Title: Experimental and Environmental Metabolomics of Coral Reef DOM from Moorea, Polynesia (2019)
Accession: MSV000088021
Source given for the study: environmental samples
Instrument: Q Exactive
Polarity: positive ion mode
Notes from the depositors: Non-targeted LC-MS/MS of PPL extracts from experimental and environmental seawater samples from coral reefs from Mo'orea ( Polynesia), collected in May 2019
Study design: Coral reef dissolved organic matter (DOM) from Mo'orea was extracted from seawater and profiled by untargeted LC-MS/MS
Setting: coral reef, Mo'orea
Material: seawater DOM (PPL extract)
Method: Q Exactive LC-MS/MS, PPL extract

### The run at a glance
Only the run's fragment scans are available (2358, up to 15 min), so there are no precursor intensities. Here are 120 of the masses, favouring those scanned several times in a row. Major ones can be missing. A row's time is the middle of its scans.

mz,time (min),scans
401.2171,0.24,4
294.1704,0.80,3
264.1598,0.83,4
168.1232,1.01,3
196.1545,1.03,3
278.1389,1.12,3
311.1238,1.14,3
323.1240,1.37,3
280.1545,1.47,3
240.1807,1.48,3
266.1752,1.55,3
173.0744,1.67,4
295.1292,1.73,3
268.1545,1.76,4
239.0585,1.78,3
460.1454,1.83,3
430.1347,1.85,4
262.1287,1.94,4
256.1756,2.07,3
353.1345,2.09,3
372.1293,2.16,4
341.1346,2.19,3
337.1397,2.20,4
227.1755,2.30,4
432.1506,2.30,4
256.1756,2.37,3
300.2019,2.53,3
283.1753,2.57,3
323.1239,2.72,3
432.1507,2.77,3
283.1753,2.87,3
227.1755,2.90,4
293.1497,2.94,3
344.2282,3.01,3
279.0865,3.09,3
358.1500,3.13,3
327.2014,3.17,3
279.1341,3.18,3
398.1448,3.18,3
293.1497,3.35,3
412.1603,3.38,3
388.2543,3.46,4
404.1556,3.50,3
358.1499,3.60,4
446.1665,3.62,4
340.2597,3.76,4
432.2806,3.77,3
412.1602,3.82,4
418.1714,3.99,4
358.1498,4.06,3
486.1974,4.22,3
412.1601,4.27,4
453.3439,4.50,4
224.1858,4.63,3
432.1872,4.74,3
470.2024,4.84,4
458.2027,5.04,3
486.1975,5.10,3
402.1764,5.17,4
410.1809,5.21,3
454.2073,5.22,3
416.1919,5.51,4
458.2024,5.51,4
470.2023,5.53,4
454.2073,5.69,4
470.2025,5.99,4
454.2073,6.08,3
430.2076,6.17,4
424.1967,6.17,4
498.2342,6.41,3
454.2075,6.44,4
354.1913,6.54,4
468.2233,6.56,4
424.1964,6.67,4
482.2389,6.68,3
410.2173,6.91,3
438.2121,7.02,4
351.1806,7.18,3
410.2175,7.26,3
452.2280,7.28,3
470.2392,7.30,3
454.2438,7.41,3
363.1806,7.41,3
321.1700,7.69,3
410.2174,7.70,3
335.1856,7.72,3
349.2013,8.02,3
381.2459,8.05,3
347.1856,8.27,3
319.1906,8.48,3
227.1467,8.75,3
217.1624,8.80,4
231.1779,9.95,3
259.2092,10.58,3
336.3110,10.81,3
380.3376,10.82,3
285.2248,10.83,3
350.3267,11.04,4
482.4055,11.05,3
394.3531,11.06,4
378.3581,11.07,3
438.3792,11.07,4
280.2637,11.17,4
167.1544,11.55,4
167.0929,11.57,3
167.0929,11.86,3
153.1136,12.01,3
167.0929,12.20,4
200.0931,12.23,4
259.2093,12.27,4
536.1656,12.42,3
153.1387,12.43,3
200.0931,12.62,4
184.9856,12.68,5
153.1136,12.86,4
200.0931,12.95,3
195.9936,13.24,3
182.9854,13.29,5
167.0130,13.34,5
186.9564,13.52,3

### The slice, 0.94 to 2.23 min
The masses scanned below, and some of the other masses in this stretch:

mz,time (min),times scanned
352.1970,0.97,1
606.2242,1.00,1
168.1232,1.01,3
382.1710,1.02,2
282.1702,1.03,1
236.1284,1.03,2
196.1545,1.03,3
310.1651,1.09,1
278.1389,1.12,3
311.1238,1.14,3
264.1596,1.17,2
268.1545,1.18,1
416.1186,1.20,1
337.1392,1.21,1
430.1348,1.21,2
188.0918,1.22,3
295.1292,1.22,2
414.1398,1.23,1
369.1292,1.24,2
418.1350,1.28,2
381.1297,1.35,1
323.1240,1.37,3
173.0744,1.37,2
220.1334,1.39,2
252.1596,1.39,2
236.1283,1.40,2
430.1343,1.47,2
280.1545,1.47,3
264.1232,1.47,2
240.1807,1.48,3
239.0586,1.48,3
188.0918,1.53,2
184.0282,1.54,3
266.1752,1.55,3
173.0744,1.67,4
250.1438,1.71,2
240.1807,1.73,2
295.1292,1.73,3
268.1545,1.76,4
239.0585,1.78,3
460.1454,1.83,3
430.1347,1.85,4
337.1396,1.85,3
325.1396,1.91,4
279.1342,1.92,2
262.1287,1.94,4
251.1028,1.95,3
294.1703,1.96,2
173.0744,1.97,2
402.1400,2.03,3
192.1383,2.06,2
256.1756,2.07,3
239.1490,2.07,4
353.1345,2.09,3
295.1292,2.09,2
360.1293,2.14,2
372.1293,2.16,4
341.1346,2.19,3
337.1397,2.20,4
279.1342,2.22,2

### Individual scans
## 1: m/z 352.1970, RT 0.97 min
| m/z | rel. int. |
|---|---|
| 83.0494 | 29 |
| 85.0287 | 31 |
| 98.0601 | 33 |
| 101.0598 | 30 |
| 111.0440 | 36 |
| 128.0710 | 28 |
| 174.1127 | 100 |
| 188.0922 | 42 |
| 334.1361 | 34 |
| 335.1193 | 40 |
Ion formula probably C15H30NO8+. This scan alone may not settle the call. (p = 0.87).
Fragment ions:
- 83.0494 C5H7O+
- 85.0287 C4H5O2+
- 98.0601 C5H8NO+
- 101.0598 C5H9O2+
- 111.0440 C6H7O2+
- 128.0710 C6H10NO2+
- 174.1127 C8H16NO3+
- 188.0922 C8H14NO4+

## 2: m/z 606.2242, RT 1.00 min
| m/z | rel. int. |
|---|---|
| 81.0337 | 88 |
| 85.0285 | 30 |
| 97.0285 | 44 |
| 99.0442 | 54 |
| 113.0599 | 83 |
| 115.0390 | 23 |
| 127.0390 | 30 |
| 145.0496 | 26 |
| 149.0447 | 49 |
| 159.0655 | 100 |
Likely formula C22H36O18 ([M+NH4]+, ion C22H40NO18+). (p = 0.87).
Fragment ions:
- 81.0337 C5H5O+
- 85.0285 C4H5O2+
- 97.0285 C5H5O2+
- 99.0442 C5H7O2+
- 113.0599 C6H9O2+
- 115.0390 C5H7O3+
- 127.0390 C6H7O3+
- 145.0496 C6H9O4+
- 149.0447 C5H9O5+
- 159.0655 C7H11O4+

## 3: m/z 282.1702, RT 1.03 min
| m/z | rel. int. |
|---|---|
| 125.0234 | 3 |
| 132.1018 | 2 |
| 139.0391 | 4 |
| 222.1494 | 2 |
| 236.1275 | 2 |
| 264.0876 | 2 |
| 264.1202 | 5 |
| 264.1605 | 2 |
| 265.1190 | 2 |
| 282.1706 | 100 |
Ion formula probably C15H24NO4+. (p = 0.67).
Fragment ions:
- 125.0234 C6H5O3+
- 132.1018 C6H14NO2+
- 139.0391 C7H7O3+
- 222.1494 C13H20NO2+
- 236.1275 C13H18NO3+
- 264.1605 C15H22NO3+
- 282.1706 C15H24NO4+ (precursor)

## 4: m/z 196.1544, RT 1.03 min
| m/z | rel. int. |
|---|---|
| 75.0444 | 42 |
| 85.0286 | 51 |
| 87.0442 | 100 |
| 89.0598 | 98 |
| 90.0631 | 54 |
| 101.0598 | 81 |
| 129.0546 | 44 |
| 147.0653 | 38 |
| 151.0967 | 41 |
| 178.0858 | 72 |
Ion formula probably C8H22NO4+. (p = 0.53).
Fragment ions:
- 75.0444 C3H7O2+
- 85.0286 C4H5O2+
- 87.0442 C4H7O2+
- 89.0598 C4H9O2+
- 101.0598 C5H9O2+
- 151.0967 C6H15O4+

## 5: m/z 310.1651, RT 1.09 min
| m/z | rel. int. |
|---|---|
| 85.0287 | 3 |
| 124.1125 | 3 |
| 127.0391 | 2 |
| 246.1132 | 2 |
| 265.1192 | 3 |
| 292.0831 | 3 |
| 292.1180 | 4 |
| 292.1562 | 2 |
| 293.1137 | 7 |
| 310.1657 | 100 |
Ion formula probably C16H24NO5+. (p = 0.57).
Fragment ions:
- 85.0287 C4H5O2+
- 124.1125 C8H14N+
- 127.0391 C6H7O3+
- 246.1132 C14H16NO3+
- 310.1657 C16H24NO5+ (precursor)

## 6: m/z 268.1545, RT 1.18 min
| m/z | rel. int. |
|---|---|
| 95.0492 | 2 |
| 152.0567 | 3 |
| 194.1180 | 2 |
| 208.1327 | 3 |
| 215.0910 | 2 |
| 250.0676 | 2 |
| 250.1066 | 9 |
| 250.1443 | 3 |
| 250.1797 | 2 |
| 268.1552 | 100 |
The ion is C14H22NO4+.

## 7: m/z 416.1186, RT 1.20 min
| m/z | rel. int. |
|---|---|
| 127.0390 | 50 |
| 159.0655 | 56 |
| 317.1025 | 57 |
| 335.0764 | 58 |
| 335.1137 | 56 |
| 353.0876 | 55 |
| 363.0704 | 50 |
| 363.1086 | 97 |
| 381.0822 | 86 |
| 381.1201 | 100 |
The ion is C17H22NO11+. (p = 0.91).
Fragment ions:
- 127.0390 C6H7O3+
- 159.0655 C7H11O4+
- 335.0764 C16H15O8+
- 353.0876 C16H17O9+
- 381.0822 C17H17O10+

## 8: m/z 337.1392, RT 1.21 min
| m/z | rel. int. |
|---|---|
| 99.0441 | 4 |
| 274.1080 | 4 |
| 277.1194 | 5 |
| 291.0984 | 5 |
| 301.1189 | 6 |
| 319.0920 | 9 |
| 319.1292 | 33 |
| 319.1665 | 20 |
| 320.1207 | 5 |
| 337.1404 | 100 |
Ion formula probably C16H21N2O6+. This scan alone may not settle the call. (p = 0.89).
Fragment ions:
- 99.0441 C5H7O2+
- 274.1080 C15H16NO4+
- 277.1194 C14H17N2O4+
- 291.0984 C14H15N2O5+
- 301.1189 C16H17N2O4+
- 319.1292 C16H19N2O5+
- 337.1404 C16H21N2O6+ (precursor)

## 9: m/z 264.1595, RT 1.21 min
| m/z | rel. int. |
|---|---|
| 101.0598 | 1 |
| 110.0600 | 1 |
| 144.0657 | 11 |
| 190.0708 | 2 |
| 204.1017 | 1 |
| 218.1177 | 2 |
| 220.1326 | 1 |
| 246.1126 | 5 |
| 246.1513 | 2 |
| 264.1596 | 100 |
Ion formula probably C15H22NO3+. (p = 0.76).
Fragment ions:
- 101.0598 C5H9O2+
- 110.0600 C6H8NO+
- 144.0657 C6H10NO3+
- 204.1017 C12H14NO2+
- 218.1177 C13H16NO2+
- 220.1326 C13H18NO2+
- 264.1596 C15H22NO3+ (precursor)

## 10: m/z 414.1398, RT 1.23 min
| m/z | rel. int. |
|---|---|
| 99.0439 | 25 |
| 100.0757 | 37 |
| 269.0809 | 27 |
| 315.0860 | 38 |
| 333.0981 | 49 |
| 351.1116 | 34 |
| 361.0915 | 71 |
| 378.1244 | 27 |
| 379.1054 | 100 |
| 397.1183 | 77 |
Ion formula probably C18H24NO10+. This ion alone may not settle the call. (p = 0.87).
Fragment ions:
- 99.0439 C5H7O2+
- 100.0757 C5H10NO+
- 269.0809 C16H13O4+
- 315.0860 C17H15O6+
- 333.0981 C17H17O7+
- 361.0915 C18H17O8+

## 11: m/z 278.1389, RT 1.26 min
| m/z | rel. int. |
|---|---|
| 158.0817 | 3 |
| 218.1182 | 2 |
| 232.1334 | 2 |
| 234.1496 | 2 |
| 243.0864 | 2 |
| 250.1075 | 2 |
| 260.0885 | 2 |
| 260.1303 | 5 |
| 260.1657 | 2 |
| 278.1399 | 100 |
The ion is C15H20NO4+. (p = 1.00).
Fragment ions:
- 158.0817 C7H12NO3+
- 218.1182 C13H16NO2+
- 232.1334 C14H18NO2+
- 234.1496 C14H20NO2+
- 250.1075 C13H16NO4+
- 278.1399 C15H20NO4+ (precursor)

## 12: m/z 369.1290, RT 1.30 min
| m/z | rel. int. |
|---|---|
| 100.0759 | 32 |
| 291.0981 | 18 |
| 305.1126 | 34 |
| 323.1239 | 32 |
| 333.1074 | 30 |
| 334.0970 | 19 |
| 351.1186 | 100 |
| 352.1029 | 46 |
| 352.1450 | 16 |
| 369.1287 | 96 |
Likely formula C16H20N2O8 ([M+H]+, ion C16H21N2O8+). This scan alone may not settle the call. (p = 0.81).
Fragment ions:
- 100.0759 C5H10NO+
- 291.0981 C14H15N2O5+
- 305.1126 C15H17N2O5+
- 323.1239 C15H19N2O6+
- 351.1186 C16H19N2O7+
- 352.1029 C16H18NO8+
- 369.1287 C16H21N2O8+ (precursor)

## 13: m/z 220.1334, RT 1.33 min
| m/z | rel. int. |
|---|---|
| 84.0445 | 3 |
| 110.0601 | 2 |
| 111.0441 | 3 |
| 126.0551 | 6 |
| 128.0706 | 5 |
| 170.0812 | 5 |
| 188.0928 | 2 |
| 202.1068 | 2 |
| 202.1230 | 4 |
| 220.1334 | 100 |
Likely formula C13H17NO2 ([M+H]+, ion C13H18NO2+). (p = 0.79).
Fragment ions:
- 84.0445 C4H6NO+
- 110.0601 C6H8NO+
- 111.0441 C6H7O2+
- 126.0551 C6H8NO2+
- 128.0706 C6H10NO2+
- 202.1230 C13H16NO+
- 220.1334 C13H18NO2+ (precursor)

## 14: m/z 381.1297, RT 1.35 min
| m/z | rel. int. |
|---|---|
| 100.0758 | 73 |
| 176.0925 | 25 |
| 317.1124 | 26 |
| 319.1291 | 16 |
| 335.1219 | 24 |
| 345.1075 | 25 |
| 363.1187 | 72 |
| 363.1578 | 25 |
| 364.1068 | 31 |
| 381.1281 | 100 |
Ion formula probably C17H21N2O8+. This scan alone may not settle the call. (p = 0.89).
Fragment ions:
- 100.0758 C5H10NO+
- 176.0925 C7H14NO4+
- 319.1291 C16H19N2O5+
- 345.1075 C17H17N2O6+
- 363.1187 C17H19N2O7+
- 381.1281 C17H21N2O8+ (precursor)

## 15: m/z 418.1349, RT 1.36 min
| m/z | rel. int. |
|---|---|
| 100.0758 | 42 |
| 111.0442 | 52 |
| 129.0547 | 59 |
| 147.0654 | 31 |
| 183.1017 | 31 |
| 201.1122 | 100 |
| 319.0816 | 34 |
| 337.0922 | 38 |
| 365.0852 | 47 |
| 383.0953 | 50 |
Ion formula probably C17H24NO11+. (p = 0.90).
Fragment ions:
- 111.0442 C6H7O2+
- 129.0547 C6H9O3+
- 147.0654 C6H11O4+
- 183.1017 C10H15O3+
- 201.1122 C10H17O4+
- 319.0816 C16H15O7+
- 337.0922 C16H17O8+

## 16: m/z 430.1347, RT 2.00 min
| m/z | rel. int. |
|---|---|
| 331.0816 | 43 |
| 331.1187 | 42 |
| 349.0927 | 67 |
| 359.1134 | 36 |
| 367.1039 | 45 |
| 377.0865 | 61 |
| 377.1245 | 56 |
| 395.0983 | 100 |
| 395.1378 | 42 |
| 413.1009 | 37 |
Likely formula C18H20O11 ([M+NH4]+, ion C18H24NO11+). (p = 0.94).
Fragment ions:
- 331.0816 C17H15O7+
- 349.0927 C17H17O8+
- 377.0865 C18H17O9+
- 395.0983 C18H19O10+

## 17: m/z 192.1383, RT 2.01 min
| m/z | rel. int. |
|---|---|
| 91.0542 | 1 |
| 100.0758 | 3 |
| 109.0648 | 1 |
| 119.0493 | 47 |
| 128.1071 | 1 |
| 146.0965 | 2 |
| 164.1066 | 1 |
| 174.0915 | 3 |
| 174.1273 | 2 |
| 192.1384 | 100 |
The ion is C12H18NO+. (p = 1.00). Likely class: Benzene and substituted derivatives.
Fragment ions:
- 100.0758 C5H10NO+
- 119.0493 C8H7O+
- 174.1273 C12H16N+
- 192.1384 C12H18NO+ (precursor)

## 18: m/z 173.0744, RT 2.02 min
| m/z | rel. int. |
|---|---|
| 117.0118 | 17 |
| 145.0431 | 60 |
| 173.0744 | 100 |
Likely formula C7H12N2OS ([M+H]+, ion C7H13N2OS+). (p = 0.92).
Fragment ions:
- 117.0118 C3H5N2OS+
- 145.0431 C5H9N2OS+
- 173.0744 C7H13N2OS+ (precursor)

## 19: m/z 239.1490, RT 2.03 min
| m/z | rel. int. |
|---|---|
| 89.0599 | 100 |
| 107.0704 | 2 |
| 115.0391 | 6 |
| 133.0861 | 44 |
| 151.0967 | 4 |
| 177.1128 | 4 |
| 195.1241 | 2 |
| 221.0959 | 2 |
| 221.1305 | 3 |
The ion is C10H23O6+. (p = 1.00). Likely class: Organooxygen compounds.
Fragment ions:
- 89.0599 C4H9O2+
- 115.0391 C5H7O3+
- 133.0861 C6H13O3+
- 177.1128 C8H17O4+

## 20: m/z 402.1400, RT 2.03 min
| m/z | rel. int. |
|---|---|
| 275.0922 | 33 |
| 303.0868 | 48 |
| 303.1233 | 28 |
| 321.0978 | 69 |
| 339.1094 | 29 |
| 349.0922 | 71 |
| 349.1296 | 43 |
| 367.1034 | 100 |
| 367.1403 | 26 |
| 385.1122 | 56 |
Likely formula C17H20O10 ([M+NH4]+, ion C17H24NO10+). (p = 0.99).
Fragment ions:
- 275.0922 C15H15O5+
- 303.0868 C16H15O6+
- 321.0978 C16H17O7+
- 349.0922 C17H17O8+
- 367.1034 C17H19O9+
- 385.1122 C17H21O10+

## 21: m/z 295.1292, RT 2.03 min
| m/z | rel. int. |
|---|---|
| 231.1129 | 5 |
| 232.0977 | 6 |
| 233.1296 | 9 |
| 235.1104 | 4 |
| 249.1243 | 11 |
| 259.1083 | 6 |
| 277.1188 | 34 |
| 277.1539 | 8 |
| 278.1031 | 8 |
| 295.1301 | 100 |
The ion is C14H19N2O5+. (p = 1.00).
Fragment ions:
- 231.1129 C13H15N2O2+
- 232.0977 C13H14NO3+
- 233.1296 C13H17N2O2+
- 249.1243 C13H17N2O3+
- 259.1083 C14H15N2O3+
- 277.1188 C14H17N2O4+
- 278.1031 C14H16NO5+
- 295.1301 C14H19N2O5+ (precursor)

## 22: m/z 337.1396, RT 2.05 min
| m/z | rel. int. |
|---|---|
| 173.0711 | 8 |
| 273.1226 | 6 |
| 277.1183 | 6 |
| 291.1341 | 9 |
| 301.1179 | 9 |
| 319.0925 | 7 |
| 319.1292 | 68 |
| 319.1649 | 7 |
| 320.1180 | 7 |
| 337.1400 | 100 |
Likely formula C16H20N2O6 ([M+H]+, ion C16H21N2O6+). (p = 0.77).
Fragment ions:
- 173.0711 C10H9N2O+
- 277.1183 C14H17N2O4+
- 291.1341 C15H19N2O4+
- 301.1179 C16H17N2O4+
- 319.1292 C16H19N2O5+
- 337.1400 C16H21N2O6+ (precursor)

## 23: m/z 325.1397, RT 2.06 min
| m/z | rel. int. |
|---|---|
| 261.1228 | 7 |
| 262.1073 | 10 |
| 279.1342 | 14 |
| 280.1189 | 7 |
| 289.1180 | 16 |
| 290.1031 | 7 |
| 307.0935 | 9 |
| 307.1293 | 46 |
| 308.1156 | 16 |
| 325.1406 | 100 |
The ion is C15H21N2O6+. (p = 0.99).
Fragment ions:
- 261.1228 C14H17N2O3+
- 262.1073 C14H16NO4+
- 279.1342 C14H19N2O4+
- 280.1189 C14H18NO5+
- 289.1180 C15H17N2O4+
- 290.1031 C15H16NO5+
- 307.1293 C15H19N2O5+
- 325.1406 C15H21N2O6+ (precursor)

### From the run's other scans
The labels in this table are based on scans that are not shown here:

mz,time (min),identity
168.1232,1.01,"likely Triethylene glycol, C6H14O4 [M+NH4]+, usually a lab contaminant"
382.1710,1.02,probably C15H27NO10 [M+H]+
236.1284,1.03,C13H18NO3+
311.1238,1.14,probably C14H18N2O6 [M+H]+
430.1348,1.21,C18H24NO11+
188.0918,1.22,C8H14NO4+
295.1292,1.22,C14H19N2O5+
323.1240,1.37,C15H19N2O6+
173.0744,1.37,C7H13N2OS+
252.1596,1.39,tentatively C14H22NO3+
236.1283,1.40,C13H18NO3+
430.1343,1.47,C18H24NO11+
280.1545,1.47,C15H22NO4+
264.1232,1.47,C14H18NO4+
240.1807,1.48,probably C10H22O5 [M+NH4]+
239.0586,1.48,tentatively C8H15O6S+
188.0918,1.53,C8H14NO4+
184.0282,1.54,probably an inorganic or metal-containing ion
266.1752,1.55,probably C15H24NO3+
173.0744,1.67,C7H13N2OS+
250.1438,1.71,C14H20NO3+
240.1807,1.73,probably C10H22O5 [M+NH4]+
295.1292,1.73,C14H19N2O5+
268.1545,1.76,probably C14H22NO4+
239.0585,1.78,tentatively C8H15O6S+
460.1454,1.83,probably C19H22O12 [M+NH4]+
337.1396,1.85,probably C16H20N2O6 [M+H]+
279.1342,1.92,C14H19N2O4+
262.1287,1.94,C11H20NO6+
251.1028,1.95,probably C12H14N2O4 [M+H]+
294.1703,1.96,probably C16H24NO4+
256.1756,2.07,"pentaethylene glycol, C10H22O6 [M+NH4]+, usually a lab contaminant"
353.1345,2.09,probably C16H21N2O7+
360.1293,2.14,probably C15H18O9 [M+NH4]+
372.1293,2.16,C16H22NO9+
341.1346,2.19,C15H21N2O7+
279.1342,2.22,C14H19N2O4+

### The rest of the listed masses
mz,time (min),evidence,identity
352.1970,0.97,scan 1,tentatively C15H30NO8+
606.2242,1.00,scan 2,probably C22H36O18 [M+NH4]+
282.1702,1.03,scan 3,tentatively C15H24NO4+
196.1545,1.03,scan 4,tentatively C8H22NO4+
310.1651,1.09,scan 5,tentatively C16H24NO5+
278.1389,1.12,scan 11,C15H20NO4+
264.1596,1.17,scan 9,tentatively C15H22NO3+
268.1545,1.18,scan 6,probably C14H22NO4+
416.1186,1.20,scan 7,C17H22NO11+
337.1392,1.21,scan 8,tentatively C16H21N2O6+
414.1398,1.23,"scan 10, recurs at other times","tentatively C18H24NO10+ (perhaps background, or a peak's tail)"
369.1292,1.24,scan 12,probably C16H20N2O8 [M+H]+
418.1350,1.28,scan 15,tentatively C17H24NO11+
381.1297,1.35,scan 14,tentatively C17H21N2O8+
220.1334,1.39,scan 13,probably C13H17NO2 [M+H]+
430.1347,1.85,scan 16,probably C18H20O11 [M+NH4]+
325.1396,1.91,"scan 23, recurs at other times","C15H21N2O6+ (perhaps background, or a peak's tail)"
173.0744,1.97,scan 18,probably C7H12N2OS [M+H]+
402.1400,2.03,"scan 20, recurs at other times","probably C17H20O10 [M+NH4]+ (perhaps background, or a peak's tail)"
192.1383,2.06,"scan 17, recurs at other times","C12H18NO+ (perhaps background, or a peak's tail)"
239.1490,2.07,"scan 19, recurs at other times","C10H23O6+ (perhaps background, or a peak's tail)"
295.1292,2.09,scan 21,C14H19N2O5+
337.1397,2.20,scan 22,probably C16H20N2O6 [M+H]+